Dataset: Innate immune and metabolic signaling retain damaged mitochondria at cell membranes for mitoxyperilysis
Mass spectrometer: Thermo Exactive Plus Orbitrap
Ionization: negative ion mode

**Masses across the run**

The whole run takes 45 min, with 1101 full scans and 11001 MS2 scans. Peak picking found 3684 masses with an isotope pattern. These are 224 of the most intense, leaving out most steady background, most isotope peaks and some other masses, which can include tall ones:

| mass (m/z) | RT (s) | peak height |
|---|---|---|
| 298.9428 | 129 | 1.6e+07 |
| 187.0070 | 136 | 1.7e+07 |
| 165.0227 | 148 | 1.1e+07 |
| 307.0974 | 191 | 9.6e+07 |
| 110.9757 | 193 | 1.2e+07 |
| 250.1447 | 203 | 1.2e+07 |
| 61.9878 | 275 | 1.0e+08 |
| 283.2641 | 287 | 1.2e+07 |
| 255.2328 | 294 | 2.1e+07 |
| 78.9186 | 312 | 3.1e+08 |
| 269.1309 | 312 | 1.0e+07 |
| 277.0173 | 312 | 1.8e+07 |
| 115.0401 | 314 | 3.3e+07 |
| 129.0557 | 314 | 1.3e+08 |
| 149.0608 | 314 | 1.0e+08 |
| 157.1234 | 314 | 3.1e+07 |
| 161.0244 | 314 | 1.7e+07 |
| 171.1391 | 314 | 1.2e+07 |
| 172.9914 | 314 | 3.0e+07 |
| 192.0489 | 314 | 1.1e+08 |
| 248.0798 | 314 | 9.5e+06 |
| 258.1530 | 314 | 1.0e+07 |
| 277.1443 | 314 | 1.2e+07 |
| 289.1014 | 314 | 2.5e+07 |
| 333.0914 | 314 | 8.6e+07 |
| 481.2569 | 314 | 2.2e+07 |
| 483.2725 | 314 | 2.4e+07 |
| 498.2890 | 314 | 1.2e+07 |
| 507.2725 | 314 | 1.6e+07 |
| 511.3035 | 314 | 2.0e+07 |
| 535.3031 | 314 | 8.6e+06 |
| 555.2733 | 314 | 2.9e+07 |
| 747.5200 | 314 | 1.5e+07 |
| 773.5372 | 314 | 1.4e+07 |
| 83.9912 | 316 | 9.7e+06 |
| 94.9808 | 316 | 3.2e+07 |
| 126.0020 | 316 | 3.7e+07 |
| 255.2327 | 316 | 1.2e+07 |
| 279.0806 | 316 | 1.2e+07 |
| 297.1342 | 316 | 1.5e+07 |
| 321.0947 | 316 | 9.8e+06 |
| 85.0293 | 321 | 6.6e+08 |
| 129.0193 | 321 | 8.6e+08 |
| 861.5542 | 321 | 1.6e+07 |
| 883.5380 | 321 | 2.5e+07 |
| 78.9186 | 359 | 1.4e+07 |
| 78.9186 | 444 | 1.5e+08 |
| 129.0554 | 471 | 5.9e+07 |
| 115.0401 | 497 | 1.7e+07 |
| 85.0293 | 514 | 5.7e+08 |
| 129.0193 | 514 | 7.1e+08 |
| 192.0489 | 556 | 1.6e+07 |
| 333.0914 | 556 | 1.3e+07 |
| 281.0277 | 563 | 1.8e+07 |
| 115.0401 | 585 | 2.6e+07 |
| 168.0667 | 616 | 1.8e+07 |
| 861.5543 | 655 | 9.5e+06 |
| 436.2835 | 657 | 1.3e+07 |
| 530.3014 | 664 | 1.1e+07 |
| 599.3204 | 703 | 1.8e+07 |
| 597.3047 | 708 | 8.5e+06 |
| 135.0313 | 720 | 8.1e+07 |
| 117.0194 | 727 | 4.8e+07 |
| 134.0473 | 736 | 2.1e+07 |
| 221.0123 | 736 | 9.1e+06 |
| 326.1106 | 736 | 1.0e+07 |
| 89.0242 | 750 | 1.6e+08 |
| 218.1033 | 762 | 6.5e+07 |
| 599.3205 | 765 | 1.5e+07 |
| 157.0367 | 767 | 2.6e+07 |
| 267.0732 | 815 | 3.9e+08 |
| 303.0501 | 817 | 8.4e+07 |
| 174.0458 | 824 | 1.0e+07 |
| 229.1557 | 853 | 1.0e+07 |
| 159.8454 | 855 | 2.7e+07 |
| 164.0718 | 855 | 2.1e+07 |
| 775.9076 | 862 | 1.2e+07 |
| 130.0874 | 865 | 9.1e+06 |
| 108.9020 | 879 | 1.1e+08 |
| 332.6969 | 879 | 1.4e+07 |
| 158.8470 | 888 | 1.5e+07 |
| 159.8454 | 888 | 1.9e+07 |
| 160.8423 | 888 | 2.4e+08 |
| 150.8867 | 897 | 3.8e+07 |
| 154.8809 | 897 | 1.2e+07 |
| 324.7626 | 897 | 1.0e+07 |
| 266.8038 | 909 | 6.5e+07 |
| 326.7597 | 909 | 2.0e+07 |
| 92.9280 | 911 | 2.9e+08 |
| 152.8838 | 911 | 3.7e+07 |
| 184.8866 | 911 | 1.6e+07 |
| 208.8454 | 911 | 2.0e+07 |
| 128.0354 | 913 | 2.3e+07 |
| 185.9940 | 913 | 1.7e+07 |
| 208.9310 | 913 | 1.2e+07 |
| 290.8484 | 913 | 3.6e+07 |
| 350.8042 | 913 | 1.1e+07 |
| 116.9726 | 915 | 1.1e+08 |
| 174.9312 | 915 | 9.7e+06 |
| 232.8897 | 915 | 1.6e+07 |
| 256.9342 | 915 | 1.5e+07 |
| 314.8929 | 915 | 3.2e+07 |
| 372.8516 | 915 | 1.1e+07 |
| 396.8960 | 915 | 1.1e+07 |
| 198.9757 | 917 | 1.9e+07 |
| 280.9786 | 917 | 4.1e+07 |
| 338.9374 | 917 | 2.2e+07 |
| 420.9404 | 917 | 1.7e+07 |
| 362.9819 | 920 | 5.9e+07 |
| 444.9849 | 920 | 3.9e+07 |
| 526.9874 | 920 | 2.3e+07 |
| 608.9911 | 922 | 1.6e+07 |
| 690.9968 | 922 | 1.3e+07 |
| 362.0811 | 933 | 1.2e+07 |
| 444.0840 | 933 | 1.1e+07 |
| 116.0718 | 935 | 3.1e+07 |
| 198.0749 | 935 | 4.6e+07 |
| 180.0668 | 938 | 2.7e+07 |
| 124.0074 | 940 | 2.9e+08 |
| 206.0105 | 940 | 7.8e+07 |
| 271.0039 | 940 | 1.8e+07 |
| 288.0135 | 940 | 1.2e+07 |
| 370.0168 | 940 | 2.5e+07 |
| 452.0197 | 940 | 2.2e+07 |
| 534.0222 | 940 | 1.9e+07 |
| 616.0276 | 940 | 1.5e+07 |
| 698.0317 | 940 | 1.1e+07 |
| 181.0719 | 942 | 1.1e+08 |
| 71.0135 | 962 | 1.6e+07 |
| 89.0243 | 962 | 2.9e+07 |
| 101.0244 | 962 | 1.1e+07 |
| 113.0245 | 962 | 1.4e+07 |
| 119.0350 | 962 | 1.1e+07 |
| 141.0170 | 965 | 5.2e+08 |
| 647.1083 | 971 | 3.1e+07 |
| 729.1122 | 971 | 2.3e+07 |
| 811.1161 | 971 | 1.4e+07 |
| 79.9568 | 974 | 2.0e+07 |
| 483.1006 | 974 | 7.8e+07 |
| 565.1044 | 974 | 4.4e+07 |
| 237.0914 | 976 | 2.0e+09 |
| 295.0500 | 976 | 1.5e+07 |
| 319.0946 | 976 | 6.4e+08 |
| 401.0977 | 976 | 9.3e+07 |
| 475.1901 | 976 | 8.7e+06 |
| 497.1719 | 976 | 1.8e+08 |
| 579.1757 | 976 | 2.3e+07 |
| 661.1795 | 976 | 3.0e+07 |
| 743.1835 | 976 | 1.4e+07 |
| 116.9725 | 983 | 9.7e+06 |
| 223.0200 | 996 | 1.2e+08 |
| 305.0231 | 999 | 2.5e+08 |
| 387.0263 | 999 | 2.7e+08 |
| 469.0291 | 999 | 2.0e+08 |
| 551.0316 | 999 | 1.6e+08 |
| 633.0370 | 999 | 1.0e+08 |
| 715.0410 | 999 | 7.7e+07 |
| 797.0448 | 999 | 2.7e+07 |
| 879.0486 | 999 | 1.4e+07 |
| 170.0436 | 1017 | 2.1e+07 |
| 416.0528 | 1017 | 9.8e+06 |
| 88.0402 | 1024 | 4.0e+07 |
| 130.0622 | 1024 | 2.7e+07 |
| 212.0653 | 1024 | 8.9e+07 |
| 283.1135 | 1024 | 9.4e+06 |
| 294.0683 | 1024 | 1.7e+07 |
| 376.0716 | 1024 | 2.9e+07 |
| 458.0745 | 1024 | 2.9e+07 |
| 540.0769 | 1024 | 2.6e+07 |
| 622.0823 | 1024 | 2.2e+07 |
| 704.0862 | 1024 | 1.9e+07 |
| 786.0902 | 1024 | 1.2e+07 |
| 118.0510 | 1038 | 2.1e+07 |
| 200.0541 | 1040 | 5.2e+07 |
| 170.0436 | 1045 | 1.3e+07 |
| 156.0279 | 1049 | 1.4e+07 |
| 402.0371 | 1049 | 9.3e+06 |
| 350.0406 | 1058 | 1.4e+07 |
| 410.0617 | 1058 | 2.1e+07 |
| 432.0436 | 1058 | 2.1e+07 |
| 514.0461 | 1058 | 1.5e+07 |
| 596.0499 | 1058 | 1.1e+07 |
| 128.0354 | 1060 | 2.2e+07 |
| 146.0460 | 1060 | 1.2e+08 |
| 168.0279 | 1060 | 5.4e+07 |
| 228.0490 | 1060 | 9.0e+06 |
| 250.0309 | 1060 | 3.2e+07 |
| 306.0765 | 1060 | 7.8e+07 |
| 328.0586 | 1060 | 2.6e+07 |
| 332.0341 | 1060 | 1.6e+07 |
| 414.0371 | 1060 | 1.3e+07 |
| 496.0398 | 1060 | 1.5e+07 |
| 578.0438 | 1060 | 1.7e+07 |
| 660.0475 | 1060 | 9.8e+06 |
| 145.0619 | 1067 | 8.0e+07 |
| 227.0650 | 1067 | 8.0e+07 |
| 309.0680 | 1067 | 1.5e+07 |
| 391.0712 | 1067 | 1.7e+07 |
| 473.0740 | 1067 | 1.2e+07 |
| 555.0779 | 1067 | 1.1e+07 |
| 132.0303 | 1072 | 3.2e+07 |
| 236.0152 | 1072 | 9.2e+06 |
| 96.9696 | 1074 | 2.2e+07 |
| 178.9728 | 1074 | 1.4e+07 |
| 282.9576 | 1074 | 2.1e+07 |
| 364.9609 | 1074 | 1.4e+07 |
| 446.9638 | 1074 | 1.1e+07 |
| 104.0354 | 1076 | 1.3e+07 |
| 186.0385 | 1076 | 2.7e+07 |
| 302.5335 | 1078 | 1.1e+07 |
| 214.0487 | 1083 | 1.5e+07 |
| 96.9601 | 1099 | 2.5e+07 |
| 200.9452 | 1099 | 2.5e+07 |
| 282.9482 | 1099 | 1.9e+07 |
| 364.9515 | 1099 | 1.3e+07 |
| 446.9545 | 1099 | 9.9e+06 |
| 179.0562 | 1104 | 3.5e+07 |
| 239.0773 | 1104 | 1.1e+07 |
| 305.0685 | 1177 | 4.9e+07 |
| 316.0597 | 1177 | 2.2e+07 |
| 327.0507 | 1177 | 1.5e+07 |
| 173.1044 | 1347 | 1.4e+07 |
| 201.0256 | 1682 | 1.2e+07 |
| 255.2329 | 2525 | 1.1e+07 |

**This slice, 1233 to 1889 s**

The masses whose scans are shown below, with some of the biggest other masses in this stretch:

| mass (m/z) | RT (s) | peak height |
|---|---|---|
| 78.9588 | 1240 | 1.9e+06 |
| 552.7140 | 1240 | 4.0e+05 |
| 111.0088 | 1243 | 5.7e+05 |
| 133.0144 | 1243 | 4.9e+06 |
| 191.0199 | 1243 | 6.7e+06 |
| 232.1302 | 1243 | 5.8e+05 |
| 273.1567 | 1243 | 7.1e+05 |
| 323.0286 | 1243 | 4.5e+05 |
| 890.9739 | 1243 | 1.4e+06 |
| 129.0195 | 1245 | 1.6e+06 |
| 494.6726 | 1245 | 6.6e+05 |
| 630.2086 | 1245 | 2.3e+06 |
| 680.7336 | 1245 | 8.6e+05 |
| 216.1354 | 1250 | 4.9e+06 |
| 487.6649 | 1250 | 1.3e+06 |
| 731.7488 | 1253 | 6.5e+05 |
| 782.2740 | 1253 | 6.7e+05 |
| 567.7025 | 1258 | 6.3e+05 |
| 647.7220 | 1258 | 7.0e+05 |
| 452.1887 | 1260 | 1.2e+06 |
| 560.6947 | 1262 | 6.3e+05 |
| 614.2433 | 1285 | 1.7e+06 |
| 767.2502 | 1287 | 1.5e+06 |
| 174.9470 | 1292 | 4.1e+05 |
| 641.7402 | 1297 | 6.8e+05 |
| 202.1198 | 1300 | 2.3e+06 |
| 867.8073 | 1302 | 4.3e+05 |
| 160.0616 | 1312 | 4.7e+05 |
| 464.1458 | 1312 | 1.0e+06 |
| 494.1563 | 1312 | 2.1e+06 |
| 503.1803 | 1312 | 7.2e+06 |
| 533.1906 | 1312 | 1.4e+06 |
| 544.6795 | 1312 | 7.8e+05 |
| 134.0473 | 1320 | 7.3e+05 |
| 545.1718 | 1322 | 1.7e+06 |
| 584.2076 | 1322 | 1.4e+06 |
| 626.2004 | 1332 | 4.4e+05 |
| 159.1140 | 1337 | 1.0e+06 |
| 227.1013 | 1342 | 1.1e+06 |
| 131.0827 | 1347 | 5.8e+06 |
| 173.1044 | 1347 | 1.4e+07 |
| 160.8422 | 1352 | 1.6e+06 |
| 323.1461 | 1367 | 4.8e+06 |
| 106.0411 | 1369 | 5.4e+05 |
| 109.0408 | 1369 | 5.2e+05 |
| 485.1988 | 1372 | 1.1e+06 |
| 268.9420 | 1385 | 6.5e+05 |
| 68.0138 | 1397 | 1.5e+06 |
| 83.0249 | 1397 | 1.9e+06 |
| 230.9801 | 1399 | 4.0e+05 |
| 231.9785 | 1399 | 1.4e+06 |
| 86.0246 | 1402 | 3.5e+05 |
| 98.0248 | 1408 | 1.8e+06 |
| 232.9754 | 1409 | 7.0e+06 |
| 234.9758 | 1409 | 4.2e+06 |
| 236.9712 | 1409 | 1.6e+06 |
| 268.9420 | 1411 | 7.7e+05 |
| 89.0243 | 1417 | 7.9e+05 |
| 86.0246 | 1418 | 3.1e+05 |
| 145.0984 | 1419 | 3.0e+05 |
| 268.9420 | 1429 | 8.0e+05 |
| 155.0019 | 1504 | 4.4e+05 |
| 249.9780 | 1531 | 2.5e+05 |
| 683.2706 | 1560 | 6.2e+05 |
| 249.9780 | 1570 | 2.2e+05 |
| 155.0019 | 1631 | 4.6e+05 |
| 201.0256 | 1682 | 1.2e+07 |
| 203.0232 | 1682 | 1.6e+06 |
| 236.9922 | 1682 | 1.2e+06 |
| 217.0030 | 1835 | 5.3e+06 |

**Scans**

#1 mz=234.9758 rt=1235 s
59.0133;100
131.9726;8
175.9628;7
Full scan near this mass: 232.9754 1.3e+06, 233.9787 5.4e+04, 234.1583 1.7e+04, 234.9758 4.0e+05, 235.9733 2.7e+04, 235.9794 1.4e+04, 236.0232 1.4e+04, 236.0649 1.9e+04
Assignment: Candidate ion formulas, none certain: C6H4ClN2O6- 0.25. Small ions: 59.0133 C2H3O2-.

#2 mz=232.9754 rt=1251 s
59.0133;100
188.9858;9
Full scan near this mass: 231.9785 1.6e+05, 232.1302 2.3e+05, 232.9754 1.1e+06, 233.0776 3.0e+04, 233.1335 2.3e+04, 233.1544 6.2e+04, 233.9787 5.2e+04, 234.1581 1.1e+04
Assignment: Candidate ion formulas, none certain: C7H5O7S- 0.53. The first would be C7H6O7S as [M-H]-. Small ions: 59.0133 C2H3O2-.

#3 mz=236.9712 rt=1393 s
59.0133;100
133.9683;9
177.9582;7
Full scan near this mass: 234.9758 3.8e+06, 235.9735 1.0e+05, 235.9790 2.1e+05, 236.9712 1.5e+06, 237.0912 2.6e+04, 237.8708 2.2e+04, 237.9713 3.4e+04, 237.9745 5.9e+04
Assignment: Candidate ion formulas, none certain: C6H5O8S- 0.84. The first would be C6H6O8S as [M-H]-. Small ions: 59.0133 C2H3O2-.

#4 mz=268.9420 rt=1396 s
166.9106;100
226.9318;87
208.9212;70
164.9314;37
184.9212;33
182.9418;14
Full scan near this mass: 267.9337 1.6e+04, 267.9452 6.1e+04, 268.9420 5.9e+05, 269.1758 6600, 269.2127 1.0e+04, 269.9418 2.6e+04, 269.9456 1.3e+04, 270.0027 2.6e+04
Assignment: Reads as inorganic or metal-containing ion. Estimated probability 0.80.

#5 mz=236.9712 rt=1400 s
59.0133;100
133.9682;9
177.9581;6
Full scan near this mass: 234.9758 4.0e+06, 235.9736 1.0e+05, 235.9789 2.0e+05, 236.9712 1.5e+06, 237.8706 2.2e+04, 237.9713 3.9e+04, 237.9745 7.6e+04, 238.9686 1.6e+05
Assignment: Candidate ion formulas, none certain: C6H5O8S- 0.86. The first would be C6H6O8S as [M-H]-. Small ions: 59.0133 C2H3O2-.

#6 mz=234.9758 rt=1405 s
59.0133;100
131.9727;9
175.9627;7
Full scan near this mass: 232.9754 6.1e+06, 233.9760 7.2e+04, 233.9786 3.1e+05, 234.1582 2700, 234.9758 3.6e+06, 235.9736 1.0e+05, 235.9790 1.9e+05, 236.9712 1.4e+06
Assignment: Candidate ion formulas, none certain: C6H4ClN2O6- 0.41. Small ions: 59.0133 C2H3O2-.

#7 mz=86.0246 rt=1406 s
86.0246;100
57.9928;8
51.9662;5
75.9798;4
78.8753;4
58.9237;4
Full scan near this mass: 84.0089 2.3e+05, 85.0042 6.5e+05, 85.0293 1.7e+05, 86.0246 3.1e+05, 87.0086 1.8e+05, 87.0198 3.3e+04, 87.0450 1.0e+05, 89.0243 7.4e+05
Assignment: C3H4NO2-; most likely C3H5NO2 as [M-H]-. No structure assigned.

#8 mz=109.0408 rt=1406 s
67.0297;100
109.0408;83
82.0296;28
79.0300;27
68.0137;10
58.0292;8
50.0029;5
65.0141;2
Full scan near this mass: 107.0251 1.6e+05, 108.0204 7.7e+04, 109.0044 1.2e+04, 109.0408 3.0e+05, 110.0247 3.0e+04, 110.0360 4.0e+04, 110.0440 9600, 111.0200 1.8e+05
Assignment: C5H5N2O-; most likely C5H6N2O as [M-H]-. No structure assigned. This scan alone may not settle the call. Estimated probability 0.93.
Peak assignments:
50.0029 C3N- loss of C2H5NO
67.0297 C3H3N2- loss of C2H2O
68.0137 C3H2NO- loss of C2H3N
79.0300 C4H3N2- loss of CH2O
82.0296 C4H4NO- loss of HCN
109.0408 precursor
Chance of each structure for C5H6N2O [M-H]-:
N-[(Z)-2-cyanoethenyl]acetamide, CC(=O)NC=CC#N (45%)
N-(1-cyanoethenyl)acetamide, C=C(C#N)NC(C)=O (11%)
1-Acetylimidazole, CC(=O)n1ccnc1 (3%)
not listed (41%)

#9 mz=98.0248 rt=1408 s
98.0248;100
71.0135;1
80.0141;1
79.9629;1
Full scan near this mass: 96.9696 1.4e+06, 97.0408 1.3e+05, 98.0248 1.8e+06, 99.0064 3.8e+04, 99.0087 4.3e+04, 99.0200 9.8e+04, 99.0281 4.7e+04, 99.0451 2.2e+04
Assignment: C4H4NO2-; most likely C4H5NO2 as [M-H]-. No structure assigned. Estimated probability 0.80.
Peak assignments:
71.0135 C3H3O2- loss of HCN
80.0141 C4H2NO- loss of H2O
98.0248 precursor

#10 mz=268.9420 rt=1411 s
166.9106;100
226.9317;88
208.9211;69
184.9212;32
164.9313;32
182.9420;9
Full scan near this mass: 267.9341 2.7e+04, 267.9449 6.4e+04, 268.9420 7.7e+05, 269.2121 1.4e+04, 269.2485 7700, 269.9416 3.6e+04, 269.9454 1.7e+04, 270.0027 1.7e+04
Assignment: Reads as inorganic or metal-containing ion. Estimated probability 0.80.

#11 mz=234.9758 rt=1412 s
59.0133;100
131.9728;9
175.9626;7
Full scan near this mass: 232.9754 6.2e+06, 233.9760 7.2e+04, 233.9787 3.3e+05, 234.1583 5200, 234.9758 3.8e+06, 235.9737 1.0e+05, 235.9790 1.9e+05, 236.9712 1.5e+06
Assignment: Candidate ion formulas, none certain: C6H4ClN2O6- 0.21. Small ions: 59.0133 C2H3O2-.

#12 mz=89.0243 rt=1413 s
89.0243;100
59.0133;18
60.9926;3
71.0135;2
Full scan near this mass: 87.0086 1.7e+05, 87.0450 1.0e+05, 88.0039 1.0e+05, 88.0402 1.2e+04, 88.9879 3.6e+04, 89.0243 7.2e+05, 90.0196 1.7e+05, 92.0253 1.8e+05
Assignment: C3H5O3-; most likely C3H6O3 as [M-H]-. No structure assigned. Estimated probability 0.89.
Peak assignments:
59.0133 C2H3O2- loss of CH2O
60.9926 CHO3- loss of C2H4
71.0135 C3H3O2- loss of H2O
89.0243 precursor
Chance of each structure for C3H6O3 [M-H]-:
3-hydroxypropionic acid, O=C(O)CCO (49%)
Dihydroxyacetone, O=C(CO)CO (14%)
oxetane-2,2-diol, OC1(O)CCO1 (3%)
not listed (34%)

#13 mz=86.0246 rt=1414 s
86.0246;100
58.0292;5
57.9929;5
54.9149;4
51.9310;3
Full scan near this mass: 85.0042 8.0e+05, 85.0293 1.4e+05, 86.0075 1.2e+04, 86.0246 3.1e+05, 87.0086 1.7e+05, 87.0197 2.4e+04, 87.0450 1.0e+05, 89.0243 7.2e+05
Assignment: C3H4NO2-; most likely C3H5NO2 as [M-H]-. No structure assigned. Estimated probability 0.77.
Peak assignments:
57.9929 CNO2- loss of C2H4
58.0292 C2H4NO- loss of CO
86.0246 precursor
Chance of each structure for C3H5NO2 [M-H]-:
Dehydroalanine, C=C(N)C(=O)O (37%)
1-hydroxyazetidin-3-one, O=C1CN(O)C1 (4%)
not listed (59%)

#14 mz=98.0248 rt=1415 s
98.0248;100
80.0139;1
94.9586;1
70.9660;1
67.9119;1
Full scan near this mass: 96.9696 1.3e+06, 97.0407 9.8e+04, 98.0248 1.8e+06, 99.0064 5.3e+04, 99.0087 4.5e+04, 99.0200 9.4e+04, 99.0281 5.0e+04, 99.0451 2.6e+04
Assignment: C4H4NO2-; most likely C4H5NO2 as [M-H]-. No structure assigned.

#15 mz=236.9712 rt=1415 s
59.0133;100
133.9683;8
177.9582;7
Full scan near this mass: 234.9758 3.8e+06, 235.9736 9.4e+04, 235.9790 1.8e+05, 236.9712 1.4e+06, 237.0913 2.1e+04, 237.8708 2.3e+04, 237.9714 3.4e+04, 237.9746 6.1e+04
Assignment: Candidate ion formulas, none certain: C6H5O8S- 0.74. The first would be C6H6O8S as [M-H]-. Small ions: 59.0133 C2H3O2-.

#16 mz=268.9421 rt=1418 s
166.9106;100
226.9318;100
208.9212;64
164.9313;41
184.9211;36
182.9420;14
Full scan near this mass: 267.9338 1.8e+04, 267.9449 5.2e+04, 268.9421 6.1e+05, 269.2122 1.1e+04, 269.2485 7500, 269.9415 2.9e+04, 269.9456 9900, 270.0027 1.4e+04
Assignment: Reads as inorganic or metal-containing ion. Estimated probability 0.80.

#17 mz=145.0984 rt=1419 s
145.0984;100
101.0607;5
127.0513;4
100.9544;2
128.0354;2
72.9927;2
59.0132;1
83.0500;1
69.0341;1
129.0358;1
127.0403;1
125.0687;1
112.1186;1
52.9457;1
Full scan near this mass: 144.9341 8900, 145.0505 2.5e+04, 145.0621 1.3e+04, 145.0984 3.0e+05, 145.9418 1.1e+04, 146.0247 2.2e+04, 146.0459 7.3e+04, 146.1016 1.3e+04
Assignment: Ion formula probably C6H13N2O2-.

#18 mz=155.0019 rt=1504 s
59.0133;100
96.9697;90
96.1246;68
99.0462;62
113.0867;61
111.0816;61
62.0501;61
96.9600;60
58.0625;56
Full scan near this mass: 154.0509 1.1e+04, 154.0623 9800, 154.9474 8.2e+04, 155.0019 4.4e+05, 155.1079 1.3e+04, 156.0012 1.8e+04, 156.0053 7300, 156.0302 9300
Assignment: Ion formula probably C3H7O5S-.

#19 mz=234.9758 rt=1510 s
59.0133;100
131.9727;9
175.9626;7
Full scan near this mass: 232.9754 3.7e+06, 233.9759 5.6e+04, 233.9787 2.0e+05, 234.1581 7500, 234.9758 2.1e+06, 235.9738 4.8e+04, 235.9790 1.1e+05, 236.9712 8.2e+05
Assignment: Candidate ion formulas, none certain: C6H4ClN2O6- 0.36. Small ions: 59.0133 C2H3O2-.

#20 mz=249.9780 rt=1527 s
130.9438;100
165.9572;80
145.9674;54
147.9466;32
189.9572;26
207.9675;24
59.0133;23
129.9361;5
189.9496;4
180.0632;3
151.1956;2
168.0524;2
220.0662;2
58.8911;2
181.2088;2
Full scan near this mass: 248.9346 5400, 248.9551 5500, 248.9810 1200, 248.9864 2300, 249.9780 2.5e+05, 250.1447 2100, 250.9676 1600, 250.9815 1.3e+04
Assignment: Reads as inorganic or metal-containing ion. Estimated probability 0.80.

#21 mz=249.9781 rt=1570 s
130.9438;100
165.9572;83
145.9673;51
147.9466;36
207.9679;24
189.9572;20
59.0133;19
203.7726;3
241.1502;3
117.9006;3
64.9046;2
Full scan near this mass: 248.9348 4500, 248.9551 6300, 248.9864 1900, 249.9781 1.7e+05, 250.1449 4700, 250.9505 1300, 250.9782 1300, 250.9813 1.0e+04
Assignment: Reads as inorganic or metal-containing ion. Estimated probability 0.80.

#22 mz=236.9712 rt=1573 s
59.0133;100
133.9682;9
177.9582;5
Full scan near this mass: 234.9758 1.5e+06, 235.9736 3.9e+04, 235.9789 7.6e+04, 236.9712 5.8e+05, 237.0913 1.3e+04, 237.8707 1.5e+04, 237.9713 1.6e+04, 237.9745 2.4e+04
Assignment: Candidate ion formulas, none certain: C6H5O8S- 0.70. The first would be C6H6O8S as [M-H]-. Small ions: 59.0133 C2H3O2-.

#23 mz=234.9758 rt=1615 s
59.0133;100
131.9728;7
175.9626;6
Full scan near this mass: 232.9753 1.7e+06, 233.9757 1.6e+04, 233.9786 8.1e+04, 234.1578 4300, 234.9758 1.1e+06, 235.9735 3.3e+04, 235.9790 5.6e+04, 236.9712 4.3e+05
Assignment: Candidate ion formulas, none certain: C6H4ClN2O6- 0.24. Small ions: 59.0133 C2H3O2-.

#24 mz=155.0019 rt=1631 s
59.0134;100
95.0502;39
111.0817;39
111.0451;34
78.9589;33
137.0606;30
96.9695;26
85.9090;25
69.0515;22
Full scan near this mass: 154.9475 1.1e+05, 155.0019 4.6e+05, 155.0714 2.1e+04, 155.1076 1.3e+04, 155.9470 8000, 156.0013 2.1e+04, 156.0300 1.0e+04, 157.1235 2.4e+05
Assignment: Small ions: 59.0134 C2H3O2-.

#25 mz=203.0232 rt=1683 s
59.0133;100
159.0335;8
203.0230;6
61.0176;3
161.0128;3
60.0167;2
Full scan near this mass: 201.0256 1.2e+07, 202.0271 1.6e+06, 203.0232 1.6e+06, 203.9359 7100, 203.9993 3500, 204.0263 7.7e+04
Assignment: Candidate ion formulas, none certain: C6H8N2O4P- 0.22; C4H11O7S- 0.22. Small ions: 59.0133 C2H3O2-.

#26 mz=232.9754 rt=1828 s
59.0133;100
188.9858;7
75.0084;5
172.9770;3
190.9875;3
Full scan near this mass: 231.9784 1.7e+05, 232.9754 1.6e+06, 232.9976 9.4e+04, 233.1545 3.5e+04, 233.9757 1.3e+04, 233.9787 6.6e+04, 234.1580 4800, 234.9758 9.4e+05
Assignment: Candidate ion formulas, none certain: C7H5O7S- 0.59. The first would be C7H6O7S as [M-H]-. Small ions: 59.0133 C2H3O2-.

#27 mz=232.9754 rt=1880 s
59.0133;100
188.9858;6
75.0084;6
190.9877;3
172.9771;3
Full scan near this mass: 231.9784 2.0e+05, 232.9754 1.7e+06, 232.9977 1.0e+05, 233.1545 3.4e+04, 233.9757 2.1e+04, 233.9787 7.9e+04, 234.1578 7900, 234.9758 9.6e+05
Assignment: Candidate ion formulas, none certain: C7H5O7S- 0.28. Small ions: 75.0084 C2H3O3-, 59.0133 C2H3O2-.

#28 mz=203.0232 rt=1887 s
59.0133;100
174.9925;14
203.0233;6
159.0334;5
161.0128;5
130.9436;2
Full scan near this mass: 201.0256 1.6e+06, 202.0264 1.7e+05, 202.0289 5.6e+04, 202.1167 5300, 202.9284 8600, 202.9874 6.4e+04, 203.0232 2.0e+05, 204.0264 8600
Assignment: Candidate ion formulas, none certain: C4H11O7S- 0.56; C6H8N2O4P- 0.35. Under C4H11O7S-: peaks explained: 174.9925 C2H7O7S-, 59.0133 C2H3O2-. Precursor loses C2H4 to 174.9925.

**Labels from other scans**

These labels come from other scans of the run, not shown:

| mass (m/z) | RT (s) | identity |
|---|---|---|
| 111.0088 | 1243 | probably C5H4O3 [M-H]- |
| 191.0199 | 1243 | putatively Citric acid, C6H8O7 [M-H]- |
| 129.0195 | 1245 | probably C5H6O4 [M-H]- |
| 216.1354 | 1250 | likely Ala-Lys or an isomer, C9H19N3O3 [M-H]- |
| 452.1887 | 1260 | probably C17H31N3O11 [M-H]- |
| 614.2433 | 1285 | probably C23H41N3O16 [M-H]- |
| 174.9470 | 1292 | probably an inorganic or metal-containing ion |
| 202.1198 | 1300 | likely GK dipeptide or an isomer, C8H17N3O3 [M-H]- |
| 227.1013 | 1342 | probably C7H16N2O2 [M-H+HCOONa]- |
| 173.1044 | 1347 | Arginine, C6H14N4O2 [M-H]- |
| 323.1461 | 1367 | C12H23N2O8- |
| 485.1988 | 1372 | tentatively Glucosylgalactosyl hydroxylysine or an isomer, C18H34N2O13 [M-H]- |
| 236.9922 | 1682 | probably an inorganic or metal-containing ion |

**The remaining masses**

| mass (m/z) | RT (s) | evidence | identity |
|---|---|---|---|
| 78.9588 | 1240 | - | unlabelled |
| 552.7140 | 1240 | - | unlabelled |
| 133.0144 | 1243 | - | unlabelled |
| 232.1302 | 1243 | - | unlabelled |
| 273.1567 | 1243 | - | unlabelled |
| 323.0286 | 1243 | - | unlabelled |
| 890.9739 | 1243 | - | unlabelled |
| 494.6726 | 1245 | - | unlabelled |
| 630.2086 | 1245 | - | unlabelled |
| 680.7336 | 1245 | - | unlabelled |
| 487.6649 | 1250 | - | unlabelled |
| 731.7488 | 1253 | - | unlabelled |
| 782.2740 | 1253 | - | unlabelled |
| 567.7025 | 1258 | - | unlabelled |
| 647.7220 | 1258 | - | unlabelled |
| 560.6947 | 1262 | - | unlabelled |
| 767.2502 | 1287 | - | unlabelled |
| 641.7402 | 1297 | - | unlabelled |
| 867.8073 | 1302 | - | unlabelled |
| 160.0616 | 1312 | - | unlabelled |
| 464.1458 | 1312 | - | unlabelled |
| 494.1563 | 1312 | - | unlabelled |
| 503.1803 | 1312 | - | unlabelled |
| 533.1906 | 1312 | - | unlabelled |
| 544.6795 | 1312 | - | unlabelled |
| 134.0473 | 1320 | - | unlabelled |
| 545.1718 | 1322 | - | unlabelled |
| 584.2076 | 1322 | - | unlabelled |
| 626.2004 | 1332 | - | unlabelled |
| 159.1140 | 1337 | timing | probably [M-H]- of the molecule that gives 227.1013 (C7H16N2O2) |
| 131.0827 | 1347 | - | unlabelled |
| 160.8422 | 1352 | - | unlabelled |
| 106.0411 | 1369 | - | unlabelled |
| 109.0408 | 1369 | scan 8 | probably C5H6N2O [M-H]- |
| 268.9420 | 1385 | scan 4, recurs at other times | probably an inorganic or metal-containing ion (perhaps background, or a peak's tail) |
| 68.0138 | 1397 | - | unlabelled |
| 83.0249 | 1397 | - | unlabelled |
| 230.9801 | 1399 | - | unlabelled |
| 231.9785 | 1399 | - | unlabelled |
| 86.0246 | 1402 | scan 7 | probably C3H5NO2 [M-H]- |
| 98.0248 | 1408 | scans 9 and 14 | probably C4H5NO2 [M-H]- |
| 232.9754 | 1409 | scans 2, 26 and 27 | unlabelled |
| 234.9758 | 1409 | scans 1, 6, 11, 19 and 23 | unlabelled |
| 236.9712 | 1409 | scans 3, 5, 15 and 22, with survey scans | probably an isotope peak of 234.9758 |
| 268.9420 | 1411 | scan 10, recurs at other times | probably an inorganic or metal-containing ion (perhaps background, or a peak's tail) |
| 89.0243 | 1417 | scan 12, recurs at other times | probably C3H6O3 [M-H]- (perhaps background, or a peak's tail) |
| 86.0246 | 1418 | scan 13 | probably C3H5NO2 [M-H]- |
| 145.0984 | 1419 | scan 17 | tentatively C6H13N2O2- |
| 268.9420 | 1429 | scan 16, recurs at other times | probably an inorganic or metal-containing ion (perhaps background, or a peak's tail) |
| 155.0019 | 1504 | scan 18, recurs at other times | tentatively C3H7O5S- (perhaps background, or a peak's tail) |
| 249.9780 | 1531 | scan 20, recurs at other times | probably an inorganic or metal-containing ion (perhaps background, or a peak's tail) |
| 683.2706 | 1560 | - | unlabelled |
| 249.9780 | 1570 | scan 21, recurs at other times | probably an inorganic or metal-containing ion (perhaps background, or a peak's tail) |
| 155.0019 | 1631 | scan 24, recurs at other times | unlabelled (perhaps background, or a peak's tail) |
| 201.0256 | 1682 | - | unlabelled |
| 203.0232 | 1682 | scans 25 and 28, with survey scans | probably an isotope peak of 201.0256 |
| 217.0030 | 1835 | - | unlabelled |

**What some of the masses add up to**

- At 1342 s, 2 masses probably come from one molecule, C7H16N2O2: 227.1013 [M-H+HCOONa]- and 159.1140 [M-H]-.